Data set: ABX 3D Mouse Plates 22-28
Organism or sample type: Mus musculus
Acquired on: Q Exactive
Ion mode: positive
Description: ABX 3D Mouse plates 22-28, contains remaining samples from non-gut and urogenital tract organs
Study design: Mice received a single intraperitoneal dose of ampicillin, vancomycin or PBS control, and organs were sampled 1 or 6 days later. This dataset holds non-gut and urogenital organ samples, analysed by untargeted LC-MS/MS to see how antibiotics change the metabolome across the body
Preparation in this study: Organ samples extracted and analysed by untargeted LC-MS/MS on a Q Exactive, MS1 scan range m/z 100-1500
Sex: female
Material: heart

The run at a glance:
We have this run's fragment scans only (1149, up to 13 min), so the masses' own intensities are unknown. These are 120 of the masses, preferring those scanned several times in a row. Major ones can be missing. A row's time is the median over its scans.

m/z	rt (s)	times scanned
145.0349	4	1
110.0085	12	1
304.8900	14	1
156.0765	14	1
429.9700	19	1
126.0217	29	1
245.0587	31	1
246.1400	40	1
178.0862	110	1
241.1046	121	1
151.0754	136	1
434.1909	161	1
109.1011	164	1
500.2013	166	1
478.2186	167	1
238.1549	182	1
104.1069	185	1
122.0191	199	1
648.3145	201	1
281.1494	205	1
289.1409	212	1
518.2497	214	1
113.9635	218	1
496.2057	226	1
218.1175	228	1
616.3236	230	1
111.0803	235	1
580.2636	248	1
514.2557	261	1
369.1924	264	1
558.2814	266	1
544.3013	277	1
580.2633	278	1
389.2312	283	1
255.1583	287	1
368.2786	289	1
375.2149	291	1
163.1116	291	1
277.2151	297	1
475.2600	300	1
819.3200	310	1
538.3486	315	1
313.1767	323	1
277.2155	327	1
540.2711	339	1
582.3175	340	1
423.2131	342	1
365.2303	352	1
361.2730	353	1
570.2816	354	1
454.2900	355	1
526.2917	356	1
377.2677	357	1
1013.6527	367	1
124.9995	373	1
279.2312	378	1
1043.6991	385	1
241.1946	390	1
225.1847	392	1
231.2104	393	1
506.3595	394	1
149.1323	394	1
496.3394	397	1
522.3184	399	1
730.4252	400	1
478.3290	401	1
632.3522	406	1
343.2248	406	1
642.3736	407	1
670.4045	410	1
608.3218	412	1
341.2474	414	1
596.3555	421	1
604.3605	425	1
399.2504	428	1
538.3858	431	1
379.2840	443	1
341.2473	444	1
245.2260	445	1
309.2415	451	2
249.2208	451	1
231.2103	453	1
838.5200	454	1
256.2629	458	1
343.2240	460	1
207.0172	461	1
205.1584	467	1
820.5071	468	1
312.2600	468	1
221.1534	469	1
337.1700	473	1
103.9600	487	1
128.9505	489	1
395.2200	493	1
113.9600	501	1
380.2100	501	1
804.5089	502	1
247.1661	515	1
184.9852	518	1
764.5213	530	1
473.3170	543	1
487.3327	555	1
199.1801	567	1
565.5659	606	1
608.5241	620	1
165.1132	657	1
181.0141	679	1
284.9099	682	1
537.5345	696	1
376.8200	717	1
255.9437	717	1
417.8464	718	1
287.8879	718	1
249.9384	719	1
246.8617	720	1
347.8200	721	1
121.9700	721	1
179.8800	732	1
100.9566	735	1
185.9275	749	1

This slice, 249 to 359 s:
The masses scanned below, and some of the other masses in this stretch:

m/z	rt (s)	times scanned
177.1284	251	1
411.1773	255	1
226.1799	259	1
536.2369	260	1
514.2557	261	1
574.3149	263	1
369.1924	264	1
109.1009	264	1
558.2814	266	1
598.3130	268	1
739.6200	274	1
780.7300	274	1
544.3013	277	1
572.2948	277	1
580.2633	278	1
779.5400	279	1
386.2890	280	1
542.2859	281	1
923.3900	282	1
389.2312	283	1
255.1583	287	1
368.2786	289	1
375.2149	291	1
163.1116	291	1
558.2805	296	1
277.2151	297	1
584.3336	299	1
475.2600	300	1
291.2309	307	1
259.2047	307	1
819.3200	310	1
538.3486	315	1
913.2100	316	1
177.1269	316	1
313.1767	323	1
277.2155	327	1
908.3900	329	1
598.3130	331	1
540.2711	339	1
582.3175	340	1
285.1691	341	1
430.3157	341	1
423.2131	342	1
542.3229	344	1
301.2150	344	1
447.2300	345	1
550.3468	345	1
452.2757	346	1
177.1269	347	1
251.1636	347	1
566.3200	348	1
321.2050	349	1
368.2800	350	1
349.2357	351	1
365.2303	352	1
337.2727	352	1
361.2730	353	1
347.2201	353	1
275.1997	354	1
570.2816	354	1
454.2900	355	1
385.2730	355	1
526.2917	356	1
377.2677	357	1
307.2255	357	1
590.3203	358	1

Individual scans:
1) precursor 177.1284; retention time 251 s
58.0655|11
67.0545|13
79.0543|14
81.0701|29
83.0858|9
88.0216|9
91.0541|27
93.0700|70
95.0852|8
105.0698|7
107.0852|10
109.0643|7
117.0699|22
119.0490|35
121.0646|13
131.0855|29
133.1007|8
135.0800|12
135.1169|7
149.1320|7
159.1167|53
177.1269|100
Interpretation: Low-mass fragments fit 159.1167 C12H15+, 149.1320 C11H17+, 135.1169 C10H15+, 133.1007 C10H13+, 131.0855 C10H11+, 121.0646 C8H9O+, 117.0699 C9H9+, 107.0852 C8H11+, 105.0698 C8H9+, 95.0852 C7H11+, 93.0700 C7H9+, 91.0541 C7H7+, 83.0858 C6H11+, 81.0701 C6H9+, 79.0543 C6H7+, 67.0545 C5H7+.

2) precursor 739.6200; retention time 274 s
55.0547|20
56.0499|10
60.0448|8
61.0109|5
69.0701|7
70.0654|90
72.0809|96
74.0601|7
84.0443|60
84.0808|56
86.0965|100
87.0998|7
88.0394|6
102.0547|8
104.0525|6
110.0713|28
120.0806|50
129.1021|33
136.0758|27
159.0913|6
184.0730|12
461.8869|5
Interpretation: Low-mass fragments fit 159.0913 C10H11N2+, 136.0758 C8H10NO+, 129.1021 C6H13N2O+, 120.0806 C8H10N+, 110.0713 C5H8N3+, 102.0547 C4H8NO2+, 88.0394 C3H6NO2+, 86.0965 C5H12N+, 84.0808 C5H10N+, 84.0443 C4H6NO+, 74.0601 C3H8NO+, 72.0809 C4H10N+, 70.0654 C4H8N+, 69.0701 C5H9+, 60.0448 C2H6NO+, 56.0499 C3H6N+, 55.0547 C4H7+.

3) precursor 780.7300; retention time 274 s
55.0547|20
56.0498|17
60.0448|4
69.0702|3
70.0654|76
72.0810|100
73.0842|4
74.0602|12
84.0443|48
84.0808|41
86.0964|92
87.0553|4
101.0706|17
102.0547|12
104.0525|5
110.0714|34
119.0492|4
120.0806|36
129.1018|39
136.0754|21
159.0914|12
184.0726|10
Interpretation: Low-mass fragments fit 159.0914 C10H11N2+, 136.0754 C8H10NO+, 129.1018 C6H13N2O+, 120.0806 C8H10N+, 110.0714 C5H8N3+, 102.0547 C4H8NO2+, 101.0706 C4H9N2O+, 86.0964 C5H12N+, 84.0808 C5H10N+, 84.0443 C4H6NO+, 74.0602 C3H8NO+, 72.0810 C4H10N+, 70.0654 C4H8N+, 56.0498 C3H6N+, 55.0547 C4H7+.

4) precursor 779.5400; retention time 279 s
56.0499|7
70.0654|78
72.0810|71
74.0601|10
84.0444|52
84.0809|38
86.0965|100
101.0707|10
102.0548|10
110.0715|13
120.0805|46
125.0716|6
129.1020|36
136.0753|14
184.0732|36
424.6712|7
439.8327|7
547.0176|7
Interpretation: Low-mass fragments fit 136.0753 C8H10NO+, 129.1020 C6H13N2O+, 120.0805 C8H10N+, 102.0548 C4H8NO2+, 101.0707 C4H9N2O+, 86.0965 C5H12N+, 84.0809 C5H10N+, 84.0444 C4H6NO+, 74.0601 C3H8NO+, 72.0810 C4H10N+, 70.0654 C4H8N+, 56.0499 C3H6N+.

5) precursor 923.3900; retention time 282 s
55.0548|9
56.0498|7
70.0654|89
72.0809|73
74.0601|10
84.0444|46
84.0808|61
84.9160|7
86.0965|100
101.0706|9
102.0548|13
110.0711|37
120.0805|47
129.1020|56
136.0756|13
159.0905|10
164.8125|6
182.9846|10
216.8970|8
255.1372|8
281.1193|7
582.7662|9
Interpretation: Low-mass fragments fit 136.0756 C8H10NO+, 129.1020 C6H13N2O+, 120.0805 C8H10N+, 110.0711 C5H8N3+, 102.0548 C4H8NO2+, 101.0706 C4H9N2O+, 86.0965 C5H12N+, 84.0808 C5H10N+, 84.0444 C4H6NO+, 74.0601 C3H8NO+, 72.0809 C4H10N+, 70.0654 C4H8N+, 56.0498 C3H6N+, 55.0548 C4H7+.

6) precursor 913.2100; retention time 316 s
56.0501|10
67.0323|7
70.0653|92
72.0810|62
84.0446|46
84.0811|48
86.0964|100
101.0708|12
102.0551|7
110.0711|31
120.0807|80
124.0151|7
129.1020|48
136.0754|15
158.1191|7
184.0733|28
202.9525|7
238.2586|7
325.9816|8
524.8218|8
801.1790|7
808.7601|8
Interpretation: Low-mass fragments fit 136.0754 C8H10NO+, 129.1020 C6H13N2O+, 120.0807 C8H10N+, 110.0711 C5H8N3+, 102.0551 C4H8NO2+, 101.0708 C4H9N2O+, 86.0964 C5H12N+, 84.0811 C5H10N+, 84.0446 C4H6NO+, 72.0810 C4H10N+, 70.0653 C4H8N+, 56.0501 C3H6N+.

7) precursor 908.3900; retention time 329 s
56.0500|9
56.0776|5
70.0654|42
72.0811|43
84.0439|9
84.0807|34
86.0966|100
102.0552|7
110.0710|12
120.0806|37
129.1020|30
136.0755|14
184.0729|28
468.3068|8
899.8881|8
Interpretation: Low-mass fragments fit 136.0755 C8H10NO+, 129.1020 C6H13N2O+, 120.0806 C8H10N+, 110.0710 C5H8N3+, 102.0552 C4H8NO2+, 86.0966 C5H12N+, 84.0807 C5H10N+, 84.0439 C4H6NO+, 72.0811 C4H10N+, 70.0654 C4H8N+, 56.0500 C3H6N+.

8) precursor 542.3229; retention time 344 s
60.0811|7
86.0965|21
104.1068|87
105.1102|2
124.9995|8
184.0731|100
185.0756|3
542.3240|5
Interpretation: lysophosphatidylcholine; LPC 20:5; C28H48NO7P; [M+H]+.
Peak formulas, by exact mass: 542.3240 C28H49NO7P+ precursor; 184.0731 C5H15NO4P+; 124.9995 C2H6O4P+; 104.1068 C5H14NO+; 86.0965 C5H12N+; 60.0811 C3H10N+

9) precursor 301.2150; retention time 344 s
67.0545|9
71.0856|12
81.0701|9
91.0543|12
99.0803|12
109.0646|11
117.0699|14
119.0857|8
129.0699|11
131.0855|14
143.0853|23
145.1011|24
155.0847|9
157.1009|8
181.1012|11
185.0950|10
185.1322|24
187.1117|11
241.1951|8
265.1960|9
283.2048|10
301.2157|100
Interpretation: Composition C20H29O2+; not identified further. Estimated probability 0.99.
Peak formulas, by exact mass: 301.2157 C20H29O2+ precursor; 283.2048 C20H27O+ (H2O lost); 265.1960 C20H25+ (2 H2O lost); 241.1951 C18H25+ (C2H4O2 lost); 187.1117 C13H15O+; 185.1322 C14H17+; 185.0950 C13H13O+; 157.1009 C12H13+; 155.0847 C12H11+; 145.1011 C11H13+; 143.0853 C11H11+; 131.0855 C10H11+; 129.0699 C10H9+; 119.0857 C9H11+; 117.0699 C9H9+; 109.0646 C7H9O+; 99.0803 C6H11O+; 91.0543 C7H7+; 81.0701 C6H9+; 71.0856 C5H11+; 67.0545 C5H7+

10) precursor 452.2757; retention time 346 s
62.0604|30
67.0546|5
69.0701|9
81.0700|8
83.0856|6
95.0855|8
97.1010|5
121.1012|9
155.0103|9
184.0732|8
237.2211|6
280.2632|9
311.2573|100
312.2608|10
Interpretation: Composition C21H43NO7P+; not identified further. Estimated probability 1.00. Class: Glycerophospholipids.
Peak formulas, by exact mass: 311.2573 C19H35O3+; 280.2632 C18H34NO+; 237.2211 C16H29O+; 184.0732 C5H15NO4P+; 155.0103 C3H8O5P+; 121.1012 C9H13+; 97.1010 C7H13+; 95.0855 C7H11+; 83.0856 C6H11+; 81.0700 C6H9+; 69.0701 C5H9+; 67.0546 C5H7+; 62.0604 C2H8NO+

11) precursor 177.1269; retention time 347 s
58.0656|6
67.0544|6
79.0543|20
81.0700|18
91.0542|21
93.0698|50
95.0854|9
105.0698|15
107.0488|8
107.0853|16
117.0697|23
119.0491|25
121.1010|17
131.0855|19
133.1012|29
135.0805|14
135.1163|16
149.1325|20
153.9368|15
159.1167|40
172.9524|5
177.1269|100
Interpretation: Composition C12H17O+; not identified further. Estimated probability 1.00.
Peak formulas, by exact mass: 177.1269 C12H17O+ precursor; 159.1167 C12H15+ (H2O lost); 149.1325 C11H17+ (CO lost); 135.1163 C10H15+ (C2H2O lost); 135.0805 C9H11O+ (C3H6 lost); 133.1012 C10H13+ (C2H4O lost); 131.0855 C10H11+ (C2H6O lost); 121.1010 C9H13+ (C3H4O lost); 119.0491 C8H7O+ (C4H10 lost); 117.0697 C9H9+ (C3H8O lost); 107.0853 C8H11+ (C4H6O lost); 107.0488 C7H7O+ (C5H10 lost); 105.0698 C8H9+ (C4H8O lost); 95.0854 C7H11+ (C5H6O lost); 93.0698 C7H9+ (C5H8O lost); 91.0542 C7H7+ (C5H10O lost); 81.0700 C6H9+ (C6H8O lost); 79.0543 C6H7+ (C6H10O lost); 67.0544 C5H7+

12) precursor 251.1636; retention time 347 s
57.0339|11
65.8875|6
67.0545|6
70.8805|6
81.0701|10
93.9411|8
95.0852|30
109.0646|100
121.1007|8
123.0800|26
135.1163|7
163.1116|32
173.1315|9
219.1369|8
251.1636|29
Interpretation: Composition C15H23O3+; not identified further. Estimated probability 0.99.
Peak formulas, by exact mass: 251.1636 C15H23O3+ precursor; 219.1369 C14H19O2+ (CH4O lost); 173.1315 C13H17+ (C2H6O3 lost); 163.1116 C11H15O+ (C4H8O2 lost); 135.1163 C10H15+; 123.0800 C8H11O+; 121.1007 C9H13+; 109.0646 C7H9O+; 95.0852 C7H11+; 81.0701 C6H9+; 67.0545 C5H7+; 57.0339 C3H5O+

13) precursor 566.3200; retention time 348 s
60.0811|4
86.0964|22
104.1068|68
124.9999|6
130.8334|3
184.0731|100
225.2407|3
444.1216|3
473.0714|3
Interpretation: Composition C28H50NNaO7P+; not identified further. Estimated probability 0.98.
Peak formulas, by exact mass: 104.1068 C5H14NO+; 86.0964 C5H12N+; 60.0811 C3H10N+

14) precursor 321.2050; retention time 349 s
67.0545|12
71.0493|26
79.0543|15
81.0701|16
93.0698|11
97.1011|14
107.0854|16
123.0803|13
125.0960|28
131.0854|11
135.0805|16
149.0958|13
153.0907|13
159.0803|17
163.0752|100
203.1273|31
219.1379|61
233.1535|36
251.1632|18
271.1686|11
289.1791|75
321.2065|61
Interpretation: Composition C19H29O4+; not identified further. Estimated probability 1.00.
Peak formulas, by exact mass: 321.2065 C19H29O4+ precursor; 289.1791 C18H25O3+ (CH4O lost); 271.1686 C18H23O2+; 251.1632 C15H23O3+ (C4H6O lost); 233.1535 C15H21O2+ (C4H8O2 lost); 219.1379 C14H19O2+; 203.1273 C10H19O4+; 163.0752 C10H11O2+; 159.0803 C11H11O+; 153.0907 C9H13O2+; 149.0958 C10H13O+; 135.0805 C9H11O+; 131.0854 C10H11+; 125.0960 C8H13O+; 123.0803 C8H11O+; 107.0854 C8H11+; 97.1011 C7H13+; 93.0698 C7H9+; 81.0701 C6H9+; 79.0543 C6H7+; 71.0493 C4H7O+; 67.0545 C5H7+

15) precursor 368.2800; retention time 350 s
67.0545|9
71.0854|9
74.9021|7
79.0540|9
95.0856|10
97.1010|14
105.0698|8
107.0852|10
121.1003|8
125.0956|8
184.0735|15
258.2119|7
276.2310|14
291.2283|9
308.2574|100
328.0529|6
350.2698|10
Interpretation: Composition C21H38NO4+; not identified further. Estimated probability 1.00.
Peak formulas, by exact mass: 350.2698 C21H36NO3+ (H2O lost); 308.2574 C19H34NO2+ (C2H4O2 lost); 276.2310 C18H30NO+ (C3H8O3 lost); 125.0956 C8H13O+; 121.1003 C9H13+; 107.0852 C8H11+; 105.0698 C8H9+; 97.1010 C7H13+; 95.0856 C7H11+; 79.0540 C6H7+; 71.0854 C5H11+; 67.0545 C5H7+

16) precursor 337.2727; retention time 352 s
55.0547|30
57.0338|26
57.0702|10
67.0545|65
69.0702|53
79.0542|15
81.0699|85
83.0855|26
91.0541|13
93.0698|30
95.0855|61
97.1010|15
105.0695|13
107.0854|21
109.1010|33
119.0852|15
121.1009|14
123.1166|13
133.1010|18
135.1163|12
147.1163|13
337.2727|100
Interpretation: Composition C21H37O3+; not identified further. Estimated probability 1.00.
Peak formulas, by exact mass: 337.2727 C21H37O3+ precursor; 147.1163 C11H15+; 135.1163 C10H15+; 133.1010 C10H13+; 123.1166 C9H15+; 121.1009 C9H13+; 119.0852 C9H11+; 109.1010 C8H13+; 107.0854 C8H11+; 105.0695 C8H9+; 97.1010 C7H13+; 95.0855 C7H11+; 93.0698 C7H9+; 91.0541 C7H7+; 83.0855 C6H11+; 81.0699 C6H9+; 79.0542 C6H7+; 69.0702 C5H9+; 67.0545 C5H7+; 57.0702 C4H9+; 57.0338 C3H5O+; 55.0547 C4H7+

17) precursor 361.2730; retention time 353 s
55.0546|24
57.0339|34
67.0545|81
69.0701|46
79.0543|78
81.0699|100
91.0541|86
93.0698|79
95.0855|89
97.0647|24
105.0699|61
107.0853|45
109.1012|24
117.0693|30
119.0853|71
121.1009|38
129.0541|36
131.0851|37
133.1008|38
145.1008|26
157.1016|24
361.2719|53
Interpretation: Composition C23H37O3+; not identified further. Estimated probability 1.00.
Peak formulas, by exact mass: 361.2719 C23H37O3+ precursor; 157.1016 C12H13+; 145.1008 C11H13+; 133.1008 C10H13+; 131.0851 C10H11+; 129.0541 C6H9O3+; 121.1009 C9H13+; 119.0853 C9H11+; 117.0693 C9H9+; 109.1012 C8H13+; 107.0853 C8H11+; 105.0699 C8H9+; 97.0647 C6H9O+; 95.0855 C7H11+; 93.0698 C7H9+; 91.0541 C7H7+; 81.0699 C6H9+; 79.0543 C6H7+; 69.0701 C5H9+; 67.0545 C5H7+; 57.0339 C3H5O+; 55.0546 C4H7+

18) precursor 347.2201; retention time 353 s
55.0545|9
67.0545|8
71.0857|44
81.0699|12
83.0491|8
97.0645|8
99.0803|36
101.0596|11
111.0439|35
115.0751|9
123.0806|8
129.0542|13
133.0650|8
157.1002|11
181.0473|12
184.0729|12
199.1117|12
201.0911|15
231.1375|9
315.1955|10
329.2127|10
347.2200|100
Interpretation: Composition C21H31O4+; not identified further. Estimated probability 0.96.
Peak formulas, by exact mass: 347.2200 C21H31O4+ precursor; 315.1955 C20H27O3+ (CH4O lost); 231.1375 C15H19O2+; 201.0911 C13H13O2+; 199.1117 C14H15O+; 157.1002 C12H13+; 133.0650 C9H9O+; 129.0542 C6H9O3+; 123.0806 C8H11O+; 115.0751 C6H11O2+; 111.0439 C6H7O2+; 101.0596 C5H9O2+; 99.0803 C6H11O+; 97.0645 C6H9O+; 83.0491 C5H7O+; 81.0699 C6H9+; 71.0857 C5H11+; 67.0545 C5H7+; 55.0545 C4H7+
Chance of each structure for C21H32O5 [M+H-H2O]+: CCCCCC(=O)C=CC1C(O)CC(=O)C1CC=CCCCC(=O)OC, p=0.17; something else, p=0.83

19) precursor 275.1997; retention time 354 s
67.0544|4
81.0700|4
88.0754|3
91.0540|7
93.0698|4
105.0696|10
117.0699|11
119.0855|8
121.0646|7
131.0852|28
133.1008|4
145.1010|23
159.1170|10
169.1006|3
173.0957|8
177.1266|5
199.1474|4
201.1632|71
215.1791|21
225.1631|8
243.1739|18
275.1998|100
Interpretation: Composition C18H27O2+; not identified further. Estimated probability 0.99.
Peak formulas, by exact mass: 275.1998 C18H27O2+ precursor; 243.1739 C17H23O+ (CH4O lost); 225.1631 C17H21+; 215.1791 C16H23+ (C2H4O2 lost); 201.1632 C15H21+ (C3H6O2 lost); 199.1474 C15H19+ (C3H8O2 lost); 177.1266 C12H17O+ (C6H10O lost); 173.0957 C12H13O+; 159.1170 C12H15+; 145.1010 C11H13+; 133.1008 C10H13+; 131.0852 C10H11+; 121.0646 C8H9O+; 119.0855 C9H11+; 117.0699 C9H9+; 105.0696 C8H9+; 93.0698 C7H9+; 91.0540 C7H7+; 81.0700 C6H9+; 67.0544 C5H7+

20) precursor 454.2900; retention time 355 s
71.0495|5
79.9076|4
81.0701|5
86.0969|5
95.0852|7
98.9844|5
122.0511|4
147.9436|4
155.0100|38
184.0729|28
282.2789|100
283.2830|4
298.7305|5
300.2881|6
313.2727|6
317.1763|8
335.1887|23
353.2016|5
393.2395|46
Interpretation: Composition C21H45NO7P+; not identified further. Estimated probability 0.95. Class: Glycerophospholipids.
Peak formulas, by exact mass: 393.2395 C19H38O6P+ (C2H7NO lost); 313.2727 C19H37O3+; 282.2789 C18H36NO+; 184.0729 C5H15NO4P+; 155.0100 C3H8O5P+; 98.9844 H4O4P+; 95.0852 C7H11+; 86.0969 C5H12N+; 81.0701 C6H9+; 71.0495 C4H7O+

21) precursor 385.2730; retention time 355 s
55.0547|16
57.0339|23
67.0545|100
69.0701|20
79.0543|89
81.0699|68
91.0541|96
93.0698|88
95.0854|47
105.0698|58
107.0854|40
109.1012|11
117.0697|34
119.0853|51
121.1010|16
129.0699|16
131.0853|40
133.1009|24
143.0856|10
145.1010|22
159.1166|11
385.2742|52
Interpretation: Composition C25H37O3+; not identified further. Estimated probability 0.99.
Peak formulas, by exact mass: 385.2742 C25H37O3+ precursor; 159.1166 C12H15+; 145.1010 C11H13+; 143.0856 C11H11+; 133.1009 C10H13+; 131.0853 C10H11+; 129.0699 C10H9+; 121.1010 C9H13+; 119.0853 C9H11+; 117.0697 C9H9+; 109.1012 C8H13+; 107.0854 C8H11+; 105.0698 C8H9+; 95.0854 C7H11+; 93.0698 C7H9+; 91.0541 C7H7+; 81.0699 C6H9+; 79.0543 C6H7+; 69.0701 C5H9+; 67.0545 C5H7+; 57.0339 C3H5O+; 55.0547 C4H7+

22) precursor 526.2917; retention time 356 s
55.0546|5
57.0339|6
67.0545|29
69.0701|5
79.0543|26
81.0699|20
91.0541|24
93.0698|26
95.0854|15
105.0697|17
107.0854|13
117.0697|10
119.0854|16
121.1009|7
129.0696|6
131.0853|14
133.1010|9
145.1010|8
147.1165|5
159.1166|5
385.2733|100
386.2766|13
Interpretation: lysophosphatidylethanolamine; LPE 22:6; C27H44NO7P; [M+H]+.
Peak formulas, by exact mass: 385.2733 C25H37O3+; 159.1166 C12H15+; 147.1165 C11H15+; 145.1010 C11H13+; 133.1010 C10H13+; 131.0853 C10H11+; 129.0696 C10H9+; 121.1009 C9H13+; 119.0854 C9H11+; 117.0697 C9H9+; 107.0854 C8H11+; 105.0697 C8H9+; 95.0854 C7H11+; 93.0698 C7H9+; 91.0541 C7H7+; 81.0699 C6H9+; 79.0543 C6H7+; 69.0701 C5H9+; 67.0545 C5H7+; 57.0339 C3H5O+; 55.0546 C4H7+

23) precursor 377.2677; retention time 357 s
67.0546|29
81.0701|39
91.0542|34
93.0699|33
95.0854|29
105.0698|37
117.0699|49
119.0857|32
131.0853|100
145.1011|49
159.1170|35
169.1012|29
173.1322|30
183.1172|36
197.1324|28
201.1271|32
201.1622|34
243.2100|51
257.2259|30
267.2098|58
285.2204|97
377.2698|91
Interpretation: Composition C23H37O4+; not identified further. Estimated probability 0.99.
Peak formulas, by exact mass: 377.2698 C23H37O4+ precursor; 285.2204 C20H29O+ (C3H8O3 lost); 267.2098 C20H27+; 257.2259 C19H29+; 243.2100 C18H27+; 201.1271 C14H17O+; 197.1324 C15H17+; 183.1172 C14H15+; 173.1322 C13H17+; 169.1012 C13H13+; 159.1170 C12H15+; 145.1011 C11H13+; 131.0853 C10H11+; 119.0857 C9H11+; 117.0699 C9H9+; 105.0698 C8H9+; 95.0854 C7H11+; 93.0699 C7H9+; 91.0542 C7H7+; 81.0701 C6H9+; 67.0546 C5H7+

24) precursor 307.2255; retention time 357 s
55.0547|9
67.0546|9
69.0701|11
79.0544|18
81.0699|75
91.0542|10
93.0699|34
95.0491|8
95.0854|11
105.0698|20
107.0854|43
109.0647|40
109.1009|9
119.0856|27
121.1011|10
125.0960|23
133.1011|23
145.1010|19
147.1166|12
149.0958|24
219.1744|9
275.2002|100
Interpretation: Composition C19H31O3+; not identified further. Estimated probability 1.00.
Peak formulas, by exact mass: 275.2002 C18H27O2+ (CH4O lost); 219.1744 C15H23O+ (C4H8O2 lost); 149.0958 C10H13O+; 147.1166 C11H15+; 145.1010 C11H13+; 133.1011 C10H13+; 125.0960 C8H13O+; 121.1011 C9H13+; 119.0856 C9H11+; 109.1009 C8H13+; 109.0647 C7H9O+; 107.0854 C8H11+; 105.0698 C8H9+; 95.0854 C7H11+; 95.0491 C6H7O+; 93.0699 C7H9+; 91.0542 C7H7+; 81.0699 C6H9+; 79.0544 C6H7+; 69.0701 C5H9+; 67.0546 C5H7+; 55.0547 C4H7+

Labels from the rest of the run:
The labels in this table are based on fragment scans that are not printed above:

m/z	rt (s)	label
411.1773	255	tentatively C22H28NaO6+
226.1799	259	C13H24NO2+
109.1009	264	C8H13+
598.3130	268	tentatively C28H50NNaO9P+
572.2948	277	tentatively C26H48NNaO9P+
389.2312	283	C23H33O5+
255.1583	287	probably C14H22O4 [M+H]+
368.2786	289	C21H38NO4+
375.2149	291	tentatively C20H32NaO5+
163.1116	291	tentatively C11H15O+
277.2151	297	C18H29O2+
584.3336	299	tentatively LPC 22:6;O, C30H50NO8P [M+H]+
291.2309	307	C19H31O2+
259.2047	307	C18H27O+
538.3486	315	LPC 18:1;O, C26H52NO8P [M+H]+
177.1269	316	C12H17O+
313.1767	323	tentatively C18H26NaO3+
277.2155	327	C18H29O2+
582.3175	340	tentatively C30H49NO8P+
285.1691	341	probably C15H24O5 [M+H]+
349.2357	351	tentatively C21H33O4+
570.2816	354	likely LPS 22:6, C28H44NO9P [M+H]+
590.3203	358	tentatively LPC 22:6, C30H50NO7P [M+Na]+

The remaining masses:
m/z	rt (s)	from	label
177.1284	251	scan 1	unknown
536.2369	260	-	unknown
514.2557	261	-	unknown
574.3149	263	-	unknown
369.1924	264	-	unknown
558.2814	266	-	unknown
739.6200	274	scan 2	unknown
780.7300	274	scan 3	unknown
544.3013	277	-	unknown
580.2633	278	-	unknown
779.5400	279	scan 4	unknown
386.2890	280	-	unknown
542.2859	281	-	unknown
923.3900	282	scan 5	unknown
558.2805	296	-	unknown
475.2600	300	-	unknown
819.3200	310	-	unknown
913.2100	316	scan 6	unknown
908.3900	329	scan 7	unknown
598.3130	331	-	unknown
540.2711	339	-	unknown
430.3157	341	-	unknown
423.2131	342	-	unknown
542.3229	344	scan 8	LPC 20:5, C28H48NO7P [M+H]+
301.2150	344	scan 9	C20H29O2+
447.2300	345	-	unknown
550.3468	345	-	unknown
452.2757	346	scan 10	C21H43NO7P+
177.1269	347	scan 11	C12H17O+
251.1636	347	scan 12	C15H23O3+
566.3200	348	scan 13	C28H50NNaO7P+
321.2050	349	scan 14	C19H29O4+
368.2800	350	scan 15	C21H38NO4+
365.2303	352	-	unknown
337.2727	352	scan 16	C21H37O3+
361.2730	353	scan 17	C23H37O3+
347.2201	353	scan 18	C21H31O4+
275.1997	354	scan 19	C18H27O2+
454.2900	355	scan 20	C21H45NO7P+
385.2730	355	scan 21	C25H37O3+
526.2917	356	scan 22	LPE 22:6, C27H44NO7P [M+H]+
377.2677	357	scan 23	C23H37O4+
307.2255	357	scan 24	C19H31O3+